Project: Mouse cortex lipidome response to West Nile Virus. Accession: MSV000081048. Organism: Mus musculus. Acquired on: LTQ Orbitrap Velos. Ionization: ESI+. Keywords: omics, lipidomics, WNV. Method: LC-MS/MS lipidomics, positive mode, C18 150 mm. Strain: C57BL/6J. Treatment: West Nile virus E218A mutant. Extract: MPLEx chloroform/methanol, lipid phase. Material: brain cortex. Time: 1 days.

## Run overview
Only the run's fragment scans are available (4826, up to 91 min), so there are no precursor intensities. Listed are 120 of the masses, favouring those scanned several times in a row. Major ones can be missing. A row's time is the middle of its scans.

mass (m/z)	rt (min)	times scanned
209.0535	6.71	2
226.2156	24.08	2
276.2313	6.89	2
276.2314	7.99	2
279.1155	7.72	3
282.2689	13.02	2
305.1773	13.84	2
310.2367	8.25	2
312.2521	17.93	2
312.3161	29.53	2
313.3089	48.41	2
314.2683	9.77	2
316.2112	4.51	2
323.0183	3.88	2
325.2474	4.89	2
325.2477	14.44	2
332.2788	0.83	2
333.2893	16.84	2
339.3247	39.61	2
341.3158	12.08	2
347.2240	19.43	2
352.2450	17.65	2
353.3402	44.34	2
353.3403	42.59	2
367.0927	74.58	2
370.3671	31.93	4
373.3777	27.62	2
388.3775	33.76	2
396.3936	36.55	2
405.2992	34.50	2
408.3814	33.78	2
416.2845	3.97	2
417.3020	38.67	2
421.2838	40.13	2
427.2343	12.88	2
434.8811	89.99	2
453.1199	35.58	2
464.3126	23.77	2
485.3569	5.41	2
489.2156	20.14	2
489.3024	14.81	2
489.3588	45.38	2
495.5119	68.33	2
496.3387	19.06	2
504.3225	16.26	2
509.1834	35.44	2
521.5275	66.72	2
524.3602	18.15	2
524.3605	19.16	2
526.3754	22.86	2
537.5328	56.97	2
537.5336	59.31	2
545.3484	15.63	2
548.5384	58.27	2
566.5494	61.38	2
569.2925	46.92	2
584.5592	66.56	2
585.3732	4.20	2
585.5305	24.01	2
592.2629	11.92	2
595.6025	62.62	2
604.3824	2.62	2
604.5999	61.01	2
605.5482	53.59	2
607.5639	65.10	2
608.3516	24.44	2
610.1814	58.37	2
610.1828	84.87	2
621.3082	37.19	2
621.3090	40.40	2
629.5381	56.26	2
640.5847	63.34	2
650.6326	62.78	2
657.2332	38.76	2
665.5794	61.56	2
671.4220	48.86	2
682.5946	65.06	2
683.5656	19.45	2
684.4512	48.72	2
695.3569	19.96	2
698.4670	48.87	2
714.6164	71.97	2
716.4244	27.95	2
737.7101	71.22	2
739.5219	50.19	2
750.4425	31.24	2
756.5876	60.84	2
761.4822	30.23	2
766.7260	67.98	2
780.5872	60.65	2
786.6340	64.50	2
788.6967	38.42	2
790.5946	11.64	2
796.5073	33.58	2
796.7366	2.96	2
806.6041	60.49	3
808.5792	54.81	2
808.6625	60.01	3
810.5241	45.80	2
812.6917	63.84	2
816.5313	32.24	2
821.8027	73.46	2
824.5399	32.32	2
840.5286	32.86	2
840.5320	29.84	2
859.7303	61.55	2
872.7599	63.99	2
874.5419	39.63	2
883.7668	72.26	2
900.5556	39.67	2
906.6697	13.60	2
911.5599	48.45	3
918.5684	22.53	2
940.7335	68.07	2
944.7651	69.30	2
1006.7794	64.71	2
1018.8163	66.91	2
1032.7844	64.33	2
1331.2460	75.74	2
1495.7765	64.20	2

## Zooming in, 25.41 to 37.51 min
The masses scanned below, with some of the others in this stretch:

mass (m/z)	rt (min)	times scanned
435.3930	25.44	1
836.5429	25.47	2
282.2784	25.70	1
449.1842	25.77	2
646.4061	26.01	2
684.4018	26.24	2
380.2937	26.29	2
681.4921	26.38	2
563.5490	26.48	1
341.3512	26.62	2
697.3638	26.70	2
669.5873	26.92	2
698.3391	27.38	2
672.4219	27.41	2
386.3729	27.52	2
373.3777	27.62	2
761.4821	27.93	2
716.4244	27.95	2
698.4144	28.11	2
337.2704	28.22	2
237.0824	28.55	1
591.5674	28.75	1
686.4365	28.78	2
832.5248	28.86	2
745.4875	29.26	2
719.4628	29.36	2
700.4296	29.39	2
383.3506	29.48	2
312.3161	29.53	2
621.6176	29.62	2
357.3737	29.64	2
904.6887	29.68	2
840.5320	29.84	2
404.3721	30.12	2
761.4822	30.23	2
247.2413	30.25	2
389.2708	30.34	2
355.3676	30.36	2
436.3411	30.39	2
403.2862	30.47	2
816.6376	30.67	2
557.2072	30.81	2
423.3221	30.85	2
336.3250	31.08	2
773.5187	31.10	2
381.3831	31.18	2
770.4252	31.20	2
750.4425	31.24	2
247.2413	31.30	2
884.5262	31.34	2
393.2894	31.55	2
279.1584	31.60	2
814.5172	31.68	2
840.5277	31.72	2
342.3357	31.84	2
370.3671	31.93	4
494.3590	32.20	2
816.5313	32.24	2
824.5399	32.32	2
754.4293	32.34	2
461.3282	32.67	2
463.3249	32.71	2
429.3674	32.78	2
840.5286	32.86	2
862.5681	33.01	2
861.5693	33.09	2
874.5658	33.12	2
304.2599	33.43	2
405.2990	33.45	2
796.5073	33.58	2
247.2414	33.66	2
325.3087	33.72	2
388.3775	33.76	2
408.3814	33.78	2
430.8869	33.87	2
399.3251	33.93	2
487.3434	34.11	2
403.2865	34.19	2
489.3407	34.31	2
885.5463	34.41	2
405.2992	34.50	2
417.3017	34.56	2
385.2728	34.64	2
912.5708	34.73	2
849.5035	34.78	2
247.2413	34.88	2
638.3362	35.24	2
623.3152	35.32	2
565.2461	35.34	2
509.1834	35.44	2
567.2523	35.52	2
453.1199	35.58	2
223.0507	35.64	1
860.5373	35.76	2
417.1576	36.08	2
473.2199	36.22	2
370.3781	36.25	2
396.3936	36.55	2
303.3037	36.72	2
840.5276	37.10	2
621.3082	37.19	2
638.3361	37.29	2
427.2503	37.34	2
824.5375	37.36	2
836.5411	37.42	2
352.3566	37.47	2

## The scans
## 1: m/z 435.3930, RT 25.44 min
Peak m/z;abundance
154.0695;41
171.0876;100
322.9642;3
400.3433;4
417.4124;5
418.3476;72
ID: Best ion formula, uncertain: C27H51N2O2+. This scan alone may not settle the call. Some main peaks are unassigned, so the spectrum may be mixed.

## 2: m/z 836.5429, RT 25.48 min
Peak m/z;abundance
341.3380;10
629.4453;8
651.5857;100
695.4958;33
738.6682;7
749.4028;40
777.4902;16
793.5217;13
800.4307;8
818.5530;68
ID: Composition C46H79NO10P+; not identified further. This scan alone may not settle the call.

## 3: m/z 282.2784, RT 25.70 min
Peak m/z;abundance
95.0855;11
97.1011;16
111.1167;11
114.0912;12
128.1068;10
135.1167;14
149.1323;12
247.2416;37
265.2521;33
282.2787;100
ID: A weak lead: FA 18:1 amide, C18H35NO, [M+H]+. (p = 0.50).
Peak formulas, by exact mass: 95.0855: C7H11+; 97.1011: C7H13+; 111.1167: C8H15+; 114.0912: C6H12NO+; 128.1068: C7H14NO+; 135.1167: C10H15+; 149.1323: C11H17+; 247.2416: C18H31+ (H2O + NH3 lost); 265.2521: C18H33O+ (NH3 lost); 282.2787: C18H36NO+ (precursor)

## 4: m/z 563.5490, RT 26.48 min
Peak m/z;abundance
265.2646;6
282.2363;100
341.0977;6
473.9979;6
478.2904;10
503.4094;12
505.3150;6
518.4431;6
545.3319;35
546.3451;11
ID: Best ion formula, uncertain: C36H71N2O2+. Another ion of the same compound would help confirm this.

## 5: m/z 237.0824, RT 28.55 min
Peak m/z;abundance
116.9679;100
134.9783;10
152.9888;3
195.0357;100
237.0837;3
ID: Reads as inorganic or metal-containing ion. (p = 0.93)

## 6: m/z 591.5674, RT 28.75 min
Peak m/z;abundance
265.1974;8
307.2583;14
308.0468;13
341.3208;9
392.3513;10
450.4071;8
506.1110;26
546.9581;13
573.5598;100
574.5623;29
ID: Tentative formulas, best first: C39H75O3+ 0.23. Losses from the precursor: H2O to 573.5598.

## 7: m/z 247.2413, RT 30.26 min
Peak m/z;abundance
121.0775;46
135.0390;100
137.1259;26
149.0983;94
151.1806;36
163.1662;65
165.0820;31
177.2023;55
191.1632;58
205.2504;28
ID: Composition C18H31+; not identified further. This scan alone may not settle the call. Some main peaks are unassigned, so the spectrum may be mixed.

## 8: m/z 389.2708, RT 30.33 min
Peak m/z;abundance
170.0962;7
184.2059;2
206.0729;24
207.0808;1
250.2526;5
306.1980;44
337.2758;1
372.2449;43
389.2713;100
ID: Tentative formulas, best first: C24H38ClN2+ 0.27. Losses from the precursor: NH3 to 372.2449. Small ions: 170.0962 C12H12N+.

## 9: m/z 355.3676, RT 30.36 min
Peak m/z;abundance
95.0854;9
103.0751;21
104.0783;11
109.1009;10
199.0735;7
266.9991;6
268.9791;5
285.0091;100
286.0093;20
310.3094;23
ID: Reads as siloxane background ion. (p = 0.95)

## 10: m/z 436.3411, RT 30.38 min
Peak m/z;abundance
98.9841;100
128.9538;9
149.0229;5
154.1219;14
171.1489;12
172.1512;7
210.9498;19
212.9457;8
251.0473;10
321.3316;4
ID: Best ion formula, uncertain: C26H46NO4+. This scan alone may not settle the call. Some main peaks are unassigned, so the spectrum may be mixed.

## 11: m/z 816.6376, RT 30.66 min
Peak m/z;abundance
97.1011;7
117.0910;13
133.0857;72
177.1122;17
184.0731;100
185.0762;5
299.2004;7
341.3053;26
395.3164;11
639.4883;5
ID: Small ions: 133.0857 C6H13O3+, 117.0910 C6H13O2+, 97.1011 C7H13+.

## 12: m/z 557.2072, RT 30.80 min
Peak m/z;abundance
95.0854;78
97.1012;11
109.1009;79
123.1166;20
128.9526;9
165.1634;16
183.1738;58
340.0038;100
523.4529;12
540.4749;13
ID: Small ions: 165.1634 C12H21+, 123.1166 C9H15+, 109.1009 C8H13+, 97.1012 C7H13+, 95.0854 C7H11+.

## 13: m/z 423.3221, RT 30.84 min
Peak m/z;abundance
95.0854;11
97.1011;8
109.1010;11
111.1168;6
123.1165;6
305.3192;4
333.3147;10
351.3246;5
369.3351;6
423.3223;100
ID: Best ion formula, uncertain: C27H44NaO2+. Another ion of the same compound would help confirm this. (p = 0.85).
Peak formulas, by exact mass: 95.0854: C7H11+; 97.1011: C7H13+; 109.1010: C8H13+; 111.1168: C8H15+; 123.1165: C9H15+; 305.3192: C22H41+; 333.3147: C23H41O+ (C4H3NaO lost); 423.3223: C27H44NaO2+ (precursor)

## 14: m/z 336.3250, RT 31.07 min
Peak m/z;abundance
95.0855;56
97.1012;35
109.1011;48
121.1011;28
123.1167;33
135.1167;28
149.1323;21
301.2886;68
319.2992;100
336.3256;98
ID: A weak lead: FA 22:2 amide, C22H41NO, [M+H]+. (p = 0.55).
Peak formulas, by exact mass: 95.0855: C7H11+; 97.1012: C7H13+; 109.1011: C8H13+; 121.1011: C9H13+; 123.1167: C9H15+; 135.1167: C10H15+; 149.1323: C11H17+; 301.2886: C22H37+ (H2O + NH3 lost); 319.2992: C22H39O+ (NH3 lost); 336.3256: C22H42NO+ (precursor)

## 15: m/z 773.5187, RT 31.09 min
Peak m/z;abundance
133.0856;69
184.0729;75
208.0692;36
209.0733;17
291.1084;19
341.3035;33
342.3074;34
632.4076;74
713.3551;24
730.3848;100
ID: Small ions: 133.0856 C6H13O3+.

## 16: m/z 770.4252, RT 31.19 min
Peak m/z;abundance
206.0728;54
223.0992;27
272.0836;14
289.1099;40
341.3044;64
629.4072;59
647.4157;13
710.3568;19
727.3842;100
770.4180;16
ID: Losses from the precursor: C2H8NO4P to 629.4072.

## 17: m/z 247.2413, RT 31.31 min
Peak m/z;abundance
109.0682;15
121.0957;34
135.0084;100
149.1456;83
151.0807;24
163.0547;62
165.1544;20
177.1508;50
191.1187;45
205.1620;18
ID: Composition C18H31+; not identified further. This scan alone may not settle the call. Some main peaks are unassigned, so the spectrum may be mixed.

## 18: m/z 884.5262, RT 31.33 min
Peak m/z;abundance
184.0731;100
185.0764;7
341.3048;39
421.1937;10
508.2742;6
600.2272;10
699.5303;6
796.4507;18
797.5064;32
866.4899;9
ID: Unknown.

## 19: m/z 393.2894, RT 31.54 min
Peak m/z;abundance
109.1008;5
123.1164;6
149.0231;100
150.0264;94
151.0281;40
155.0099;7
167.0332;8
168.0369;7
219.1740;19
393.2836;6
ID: Best ion formula, uncertain: C24H39O4+. The selected precursor is its M+2 isotope peak.

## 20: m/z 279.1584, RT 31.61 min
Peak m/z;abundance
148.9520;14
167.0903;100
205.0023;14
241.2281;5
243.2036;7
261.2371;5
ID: Composition C16H23O4+; not identified further. This scan alone may not settle the call. Some main peaks are unassigned, so the spectrum may be mixed.

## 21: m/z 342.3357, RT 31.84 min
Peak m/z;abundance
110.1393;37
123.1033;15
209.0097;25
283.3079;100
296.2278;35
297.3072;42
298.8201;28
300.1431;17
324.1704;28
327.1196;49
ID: Composition C21H44NO2+; not identified further. This scan alone may not settle the call. Some main peaks are unassigned, so the spectrum may be mixed.

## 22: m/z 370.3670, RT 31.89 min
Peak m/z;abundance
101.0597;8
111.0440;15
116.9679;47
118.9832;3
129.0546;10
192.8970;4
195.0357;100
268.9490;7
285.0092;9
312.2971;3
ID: Best ion formula, uncertain: C23H48NO2+. This scan alone may not settle the call. Some main peaks are unassigned, so the spectrum may be mixed.

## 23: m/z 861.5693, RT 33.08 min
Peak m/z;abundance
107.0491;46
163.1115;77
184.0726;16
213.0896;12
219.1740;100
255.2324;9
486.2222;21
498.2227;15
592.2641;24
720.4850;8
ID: Small ions: 163.1115 C11H15O+, 107.0491 C7H7O+.

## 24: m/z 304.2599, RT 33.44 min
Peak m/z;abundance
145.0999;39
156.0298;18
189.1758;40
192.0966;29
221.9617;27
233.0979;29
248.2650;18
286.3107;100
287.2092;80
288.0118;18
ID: Composition C18H35NNaO+; not identified further. Another ion of the same compound would help confirm this.

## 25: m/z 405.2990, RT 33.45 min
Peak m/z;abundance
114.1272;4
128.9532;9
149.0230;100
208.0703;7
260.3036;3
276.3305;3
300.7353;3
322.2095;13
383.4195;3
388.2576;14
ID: Best ion formula, uncertain: C25H41O4+. (p = 0.66).
Peak formulas, by exact mass: 149.0230: C8H5O3+

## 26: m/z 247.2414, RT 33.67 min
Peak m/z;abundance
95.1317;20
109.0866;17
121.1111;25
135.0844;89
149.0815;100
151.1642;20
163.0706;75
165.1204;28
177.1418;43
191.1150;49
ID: Composition C18H31+; not identified further. This scan alone may not settle the call. Some main peaks are unassigned, so the spectrum may be mixed.

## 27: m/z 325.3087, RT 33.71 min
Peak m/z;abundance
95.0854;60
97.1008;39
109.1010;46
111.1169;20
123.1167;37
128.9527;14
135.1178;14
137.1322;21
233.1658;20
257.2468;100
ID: Best ion formula, uncertain: C21H41O2+. (p = 0.79).
Peak formulas, by exact mass: 95.0854: C7H11+; 97.1008: C7H13+; 109.1010: C8H13+; 111.1169: C8H15+; 123.1167: C9H15+; 137.1322: C10H17+; 257.2468: C16H33O2+ (C5H8 lost)

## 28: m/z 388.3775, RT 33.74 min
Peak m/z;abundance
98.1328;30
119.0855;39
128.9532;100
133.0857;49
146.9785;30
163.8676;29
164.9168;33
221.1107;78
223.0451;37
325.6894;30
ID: Small ions: 133.0857 C6H13O3+, 119.0855 C9H11+.

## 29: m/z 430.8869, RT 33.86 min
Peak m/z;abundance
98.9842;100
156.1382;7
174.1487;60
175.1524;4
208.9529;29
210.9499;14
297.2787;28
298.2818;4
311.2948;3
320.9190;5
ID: Reads as inorganic or metal-containing ion. (p = 0.80)

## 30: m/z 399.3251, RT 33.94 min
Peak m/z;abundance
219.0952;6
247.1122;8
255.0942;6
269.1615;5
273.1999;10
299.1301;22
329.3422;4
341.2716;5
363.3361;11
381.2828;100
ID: Best ion formula, uncertain: C27H43O2+. This scan alone may not settle the call. Some main peaks are unassigned, so the spectrum may be mixed.

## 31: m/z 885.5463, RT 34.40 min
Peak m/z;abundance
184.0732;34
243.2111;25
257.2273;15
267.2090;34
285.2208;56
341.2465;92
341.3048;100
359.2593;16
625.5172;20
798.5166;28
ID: No confident match or formula.

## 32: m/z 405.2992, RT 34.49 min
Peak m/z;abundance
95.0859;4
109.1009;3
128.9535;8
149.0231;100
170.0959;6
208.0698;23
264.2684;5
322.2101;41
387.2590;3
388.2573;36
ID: Best ion formula, uncertain: C25H41O4+.

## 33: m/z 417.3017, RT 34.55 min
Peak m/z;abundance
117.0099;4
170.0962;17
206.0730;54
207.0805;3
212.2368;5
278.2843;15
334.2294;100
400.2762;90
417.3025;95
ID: Tentative formulas, best first: C26H42ClN2+ 0.35. Losses from the precursor: NH3 to 400.2762. Small ions: 170.0962 C12H12N+.

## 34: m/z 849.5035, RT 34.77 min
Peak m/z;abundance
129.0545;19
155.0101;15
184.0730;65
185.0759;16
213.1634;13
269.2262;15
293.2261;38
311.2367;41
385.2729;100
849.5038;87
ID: Small ions: 129.0545 C6H9O3+.

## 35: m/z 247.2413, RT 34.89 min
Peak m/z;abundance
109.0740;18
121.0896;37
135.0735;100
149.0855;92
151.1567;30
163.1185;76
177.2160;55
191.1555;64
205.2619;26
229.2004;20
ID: Composition C18H31+; not identified further. This scan alone may not settle the call. Some main peaks are unassigned, so the spectrum may be mixed.

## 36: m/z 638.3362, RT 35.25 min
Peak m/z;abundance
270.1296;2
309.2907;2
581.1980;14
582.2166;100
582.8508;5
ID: Best ion formula, uncertain: C33H54NO7P2+. Another ion of the same compound would help confirm this. Some main peaks are unassigned, so the spectrum may be mixed.

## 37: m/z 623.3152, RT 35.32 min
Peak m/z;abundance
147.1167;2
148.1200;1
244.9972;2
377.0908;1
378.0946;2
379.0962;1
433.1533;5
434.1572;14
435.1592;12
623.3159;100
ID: Best ion formula, uncertain: C33H51O7P2+. The selected precursor is its M+2 isotope peak.

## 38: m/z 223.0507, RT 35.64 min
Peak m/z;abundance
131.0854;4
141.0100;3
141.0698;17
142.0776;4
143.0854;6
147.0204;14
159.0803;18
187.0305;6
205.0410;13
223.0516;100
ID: Formula only (level 4): ion C12H12ClO2+; adduct uncertain.
Peak formulas, by exact mass: 131.0854: C10H11+ (C2HClO2 lost); 141.0100: C7H6ClO+ (C5H6O lost); 141.0698: C11H9+ (CH3ClO2 lost); 142.0776: C11H10+•; 143.0854: C11H11+ (CHClO2 lost); 147.0204: C6H8ClO2+ (C6H4 lost); 159.0803: C11H11O+ (CHClO lost); 187.0305: C12H8Cl+ (2 H2O lost); 205.0410: C12H10ClO+ (H2O lost); 223.0516: C12H12ClO2+ (precursor)

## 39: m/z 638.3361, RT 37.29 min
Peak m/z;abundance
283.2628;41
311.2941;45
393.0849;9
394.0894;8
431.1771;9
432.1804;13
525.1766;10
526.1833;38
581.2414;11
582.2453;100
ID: Best ion formula, uncertain: C33H54NO7P2+. Another ion of the same compound would help confirm this. Some main peaks are unassigned, so the spectrum may be mixed.

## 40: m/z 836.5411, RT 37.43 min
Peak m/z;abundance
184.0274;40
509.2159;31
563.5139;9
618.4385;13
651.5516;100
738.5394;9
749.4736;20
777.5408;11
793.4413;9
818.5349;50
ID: Likely formula C46H78NO10P ([M+H]+, ion C46H79NO10P+). This scan alone may not settle the call. (p = 0.92).
Peak formulas, by exact mass: 184.0274: C8H9O3P+•; 509.2159: C25H36NO8P+•; 563.5139: C33H72O4P+; 618.4385: C36H60NO7+; 738.5394: C42H77NO7P+ (C4H2O3 lost); 749.4736: C42H70O9P+ (C4H9NO lost); 777.5408: C45H78O8P+ (CHNO2 lost); 818.5349: C46H77NO9P+ (H2O lost)

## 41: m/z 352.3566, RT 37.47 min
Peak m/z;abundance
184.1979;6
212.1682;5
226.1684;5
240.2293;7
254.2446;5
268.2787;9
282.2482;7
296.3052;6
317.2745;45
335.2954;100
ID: Best ion formula, uncertain: C23H46NO+. This scan alone may not settle the call. Some main peaks are unassigned, so the spectrum may be mixed.

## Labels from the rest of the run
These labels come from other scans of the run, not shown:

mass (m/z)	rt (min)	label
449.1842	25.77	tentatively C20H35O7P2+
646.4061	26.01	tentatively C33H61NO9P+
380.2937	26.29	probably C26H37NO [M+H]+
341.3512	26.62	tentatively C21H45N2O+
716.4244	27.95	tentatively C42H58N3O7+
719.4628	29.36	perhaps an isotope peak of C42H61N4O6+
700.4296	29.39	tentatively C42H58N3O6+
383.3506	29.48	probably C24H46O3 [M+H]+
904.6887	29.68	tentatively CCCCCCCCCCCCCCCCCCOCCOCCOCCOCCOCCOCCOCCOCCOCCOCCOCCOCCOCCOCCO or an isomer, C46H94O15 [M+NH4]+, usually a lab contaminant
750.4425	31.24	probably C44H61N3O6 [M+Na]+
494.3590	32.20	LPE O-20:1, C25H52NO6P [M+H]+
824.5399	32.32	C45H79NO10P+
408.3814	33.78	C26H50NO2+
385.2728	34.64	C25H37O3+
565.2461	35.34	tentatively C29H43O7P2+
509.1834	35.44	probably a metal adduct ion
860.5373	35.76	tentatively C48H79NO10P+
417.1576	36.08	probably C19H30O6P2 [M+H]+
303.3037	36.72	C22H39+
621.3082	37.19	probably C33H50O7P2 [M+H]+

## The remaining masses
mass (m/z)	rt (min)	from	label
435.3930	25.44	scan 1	tentatively C27H51N2O2+ (the spectrum may be mixed)
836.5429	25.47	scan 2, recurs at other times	probably C46H79NO10P+ (perhaps background, or a peak's tail)
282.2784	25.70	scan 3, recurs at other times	tentatively FA 18:1 amide, C18H35NO [M+H]+, usually a lab contaminant (perhaps background, or a peak's tail)
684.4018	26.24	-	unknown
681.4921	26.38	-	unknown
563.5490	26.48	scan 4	tentatively C36H71N2O2+
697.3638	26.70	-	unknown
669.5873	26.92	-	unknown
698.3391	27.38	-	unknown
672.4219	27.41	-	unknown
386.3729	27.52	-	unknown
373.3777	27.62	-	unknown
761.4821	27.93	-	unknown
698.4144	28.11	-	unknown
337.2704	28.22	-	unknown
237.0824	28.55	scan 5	probably an inorganic or metal-containing ion
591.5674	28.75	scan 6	unknown
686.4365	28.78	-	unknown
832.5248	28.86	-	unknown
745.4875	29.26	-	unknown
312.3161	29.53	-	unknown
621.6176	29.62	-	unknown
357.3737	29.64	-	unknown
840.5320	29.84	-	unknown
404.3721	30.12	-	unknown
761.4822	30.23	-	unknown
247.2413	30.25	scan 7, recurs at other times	probably C18H31+ (the spectrum may be mixed) (perhaps background, or a peak's tail)
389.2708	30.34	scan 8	unknown
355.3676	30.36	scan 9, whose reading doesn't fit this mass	unknown
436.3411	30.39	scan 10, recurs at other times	tentatively C26H46NO4+ (the spectrum may be mixed) (perhaps background, or a peak's tail)
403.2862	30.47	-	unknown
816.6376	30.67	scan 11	unknown
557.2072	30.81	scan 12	unknown
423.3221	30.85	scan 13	tentatively C27H44NaO2+
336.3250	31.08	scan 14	tentatively FA 22:2 amide, C22H41NO [M+H]+, usually a lab contaminant
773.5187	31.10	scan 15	unknown
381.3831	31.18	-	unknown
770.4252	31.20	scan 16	unknown
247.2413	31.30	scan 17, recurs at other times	probably C18H31+ (the spectrum may be mixed) (perhaps background, or a peak's tail)
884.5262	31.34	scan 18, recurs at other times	unknown (perhaps background, or a peak's tail)
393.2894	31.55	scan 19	perhaps an isotope peak of C24H39O4+
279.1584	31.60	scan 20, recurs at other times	probably C16H23O4+ (the spectrum may be mixed) (perhaps background, or a peak's tail)
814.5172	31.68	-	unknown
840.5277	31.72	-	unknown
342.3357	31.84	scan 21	probably C21H44NO2+ (the spectrum may be mixed)
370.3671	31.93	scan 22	tentatively C23H48NO2+ (the spectrum may be mixed)
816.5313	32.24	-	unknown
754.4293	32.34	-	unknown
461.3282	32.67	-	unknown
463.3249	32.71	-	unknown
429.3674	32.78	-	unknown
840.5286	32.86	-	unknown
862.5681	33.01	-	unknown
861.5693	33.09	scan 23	unknown
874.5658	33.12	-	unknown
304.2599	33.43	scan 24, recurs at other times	probably C18H35NNaO+ (perhaps background, or a peak's tail)
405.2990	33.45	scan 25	tentatively C25H41O4+
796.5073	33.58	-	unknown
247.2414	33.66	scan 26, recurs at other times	probably C18H31+ (the spectrum may be mixed) (perhaps background, or a peak's tail)
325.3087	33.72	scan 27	tentatively C21H41O2+
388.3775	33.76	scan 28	unknown
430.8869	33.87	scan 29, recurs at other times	probably an inorganic or metal-containing ion (perhaps background, or a peak's tail)
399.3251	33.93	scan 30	tentatively C27H43O2+ (the spectrum may be mixed)
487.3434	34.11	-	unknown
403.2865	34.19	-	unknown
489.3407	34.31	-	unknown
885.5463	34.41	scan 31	unknown
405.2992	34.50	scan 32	tentatively C25H41O4+
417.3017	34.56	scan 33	unknown
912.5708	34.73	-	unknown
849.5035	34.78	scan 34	unknown
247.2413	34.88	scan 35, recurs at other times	probably C18H31+ (the spectrum may be mixed) (perhaps background, or a peak's tail)
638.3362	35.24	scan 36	tentatively C33H54NO7P2+ (the spectrum may be mixed)
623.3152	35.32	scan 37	perhaps an isotope peak of C33H51O7P2+
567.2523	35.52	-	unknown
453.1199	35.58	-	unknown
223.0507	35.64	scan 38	C12H12ClO2+
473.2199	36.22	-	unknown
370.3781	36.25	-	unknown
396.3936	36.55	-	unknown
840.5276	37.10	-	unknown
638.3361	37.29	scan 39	tentatively C33H54NO7P2+ (the spectrum may be mixed)
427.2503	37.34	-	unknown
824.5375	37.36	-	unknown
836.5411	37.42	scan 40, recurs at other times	probably C46H78NO10P [M+H]+ (perhaps background, or a peak's tail)
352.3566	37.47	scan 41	tentatively C23H46NO+ (the spectrum may be mixed)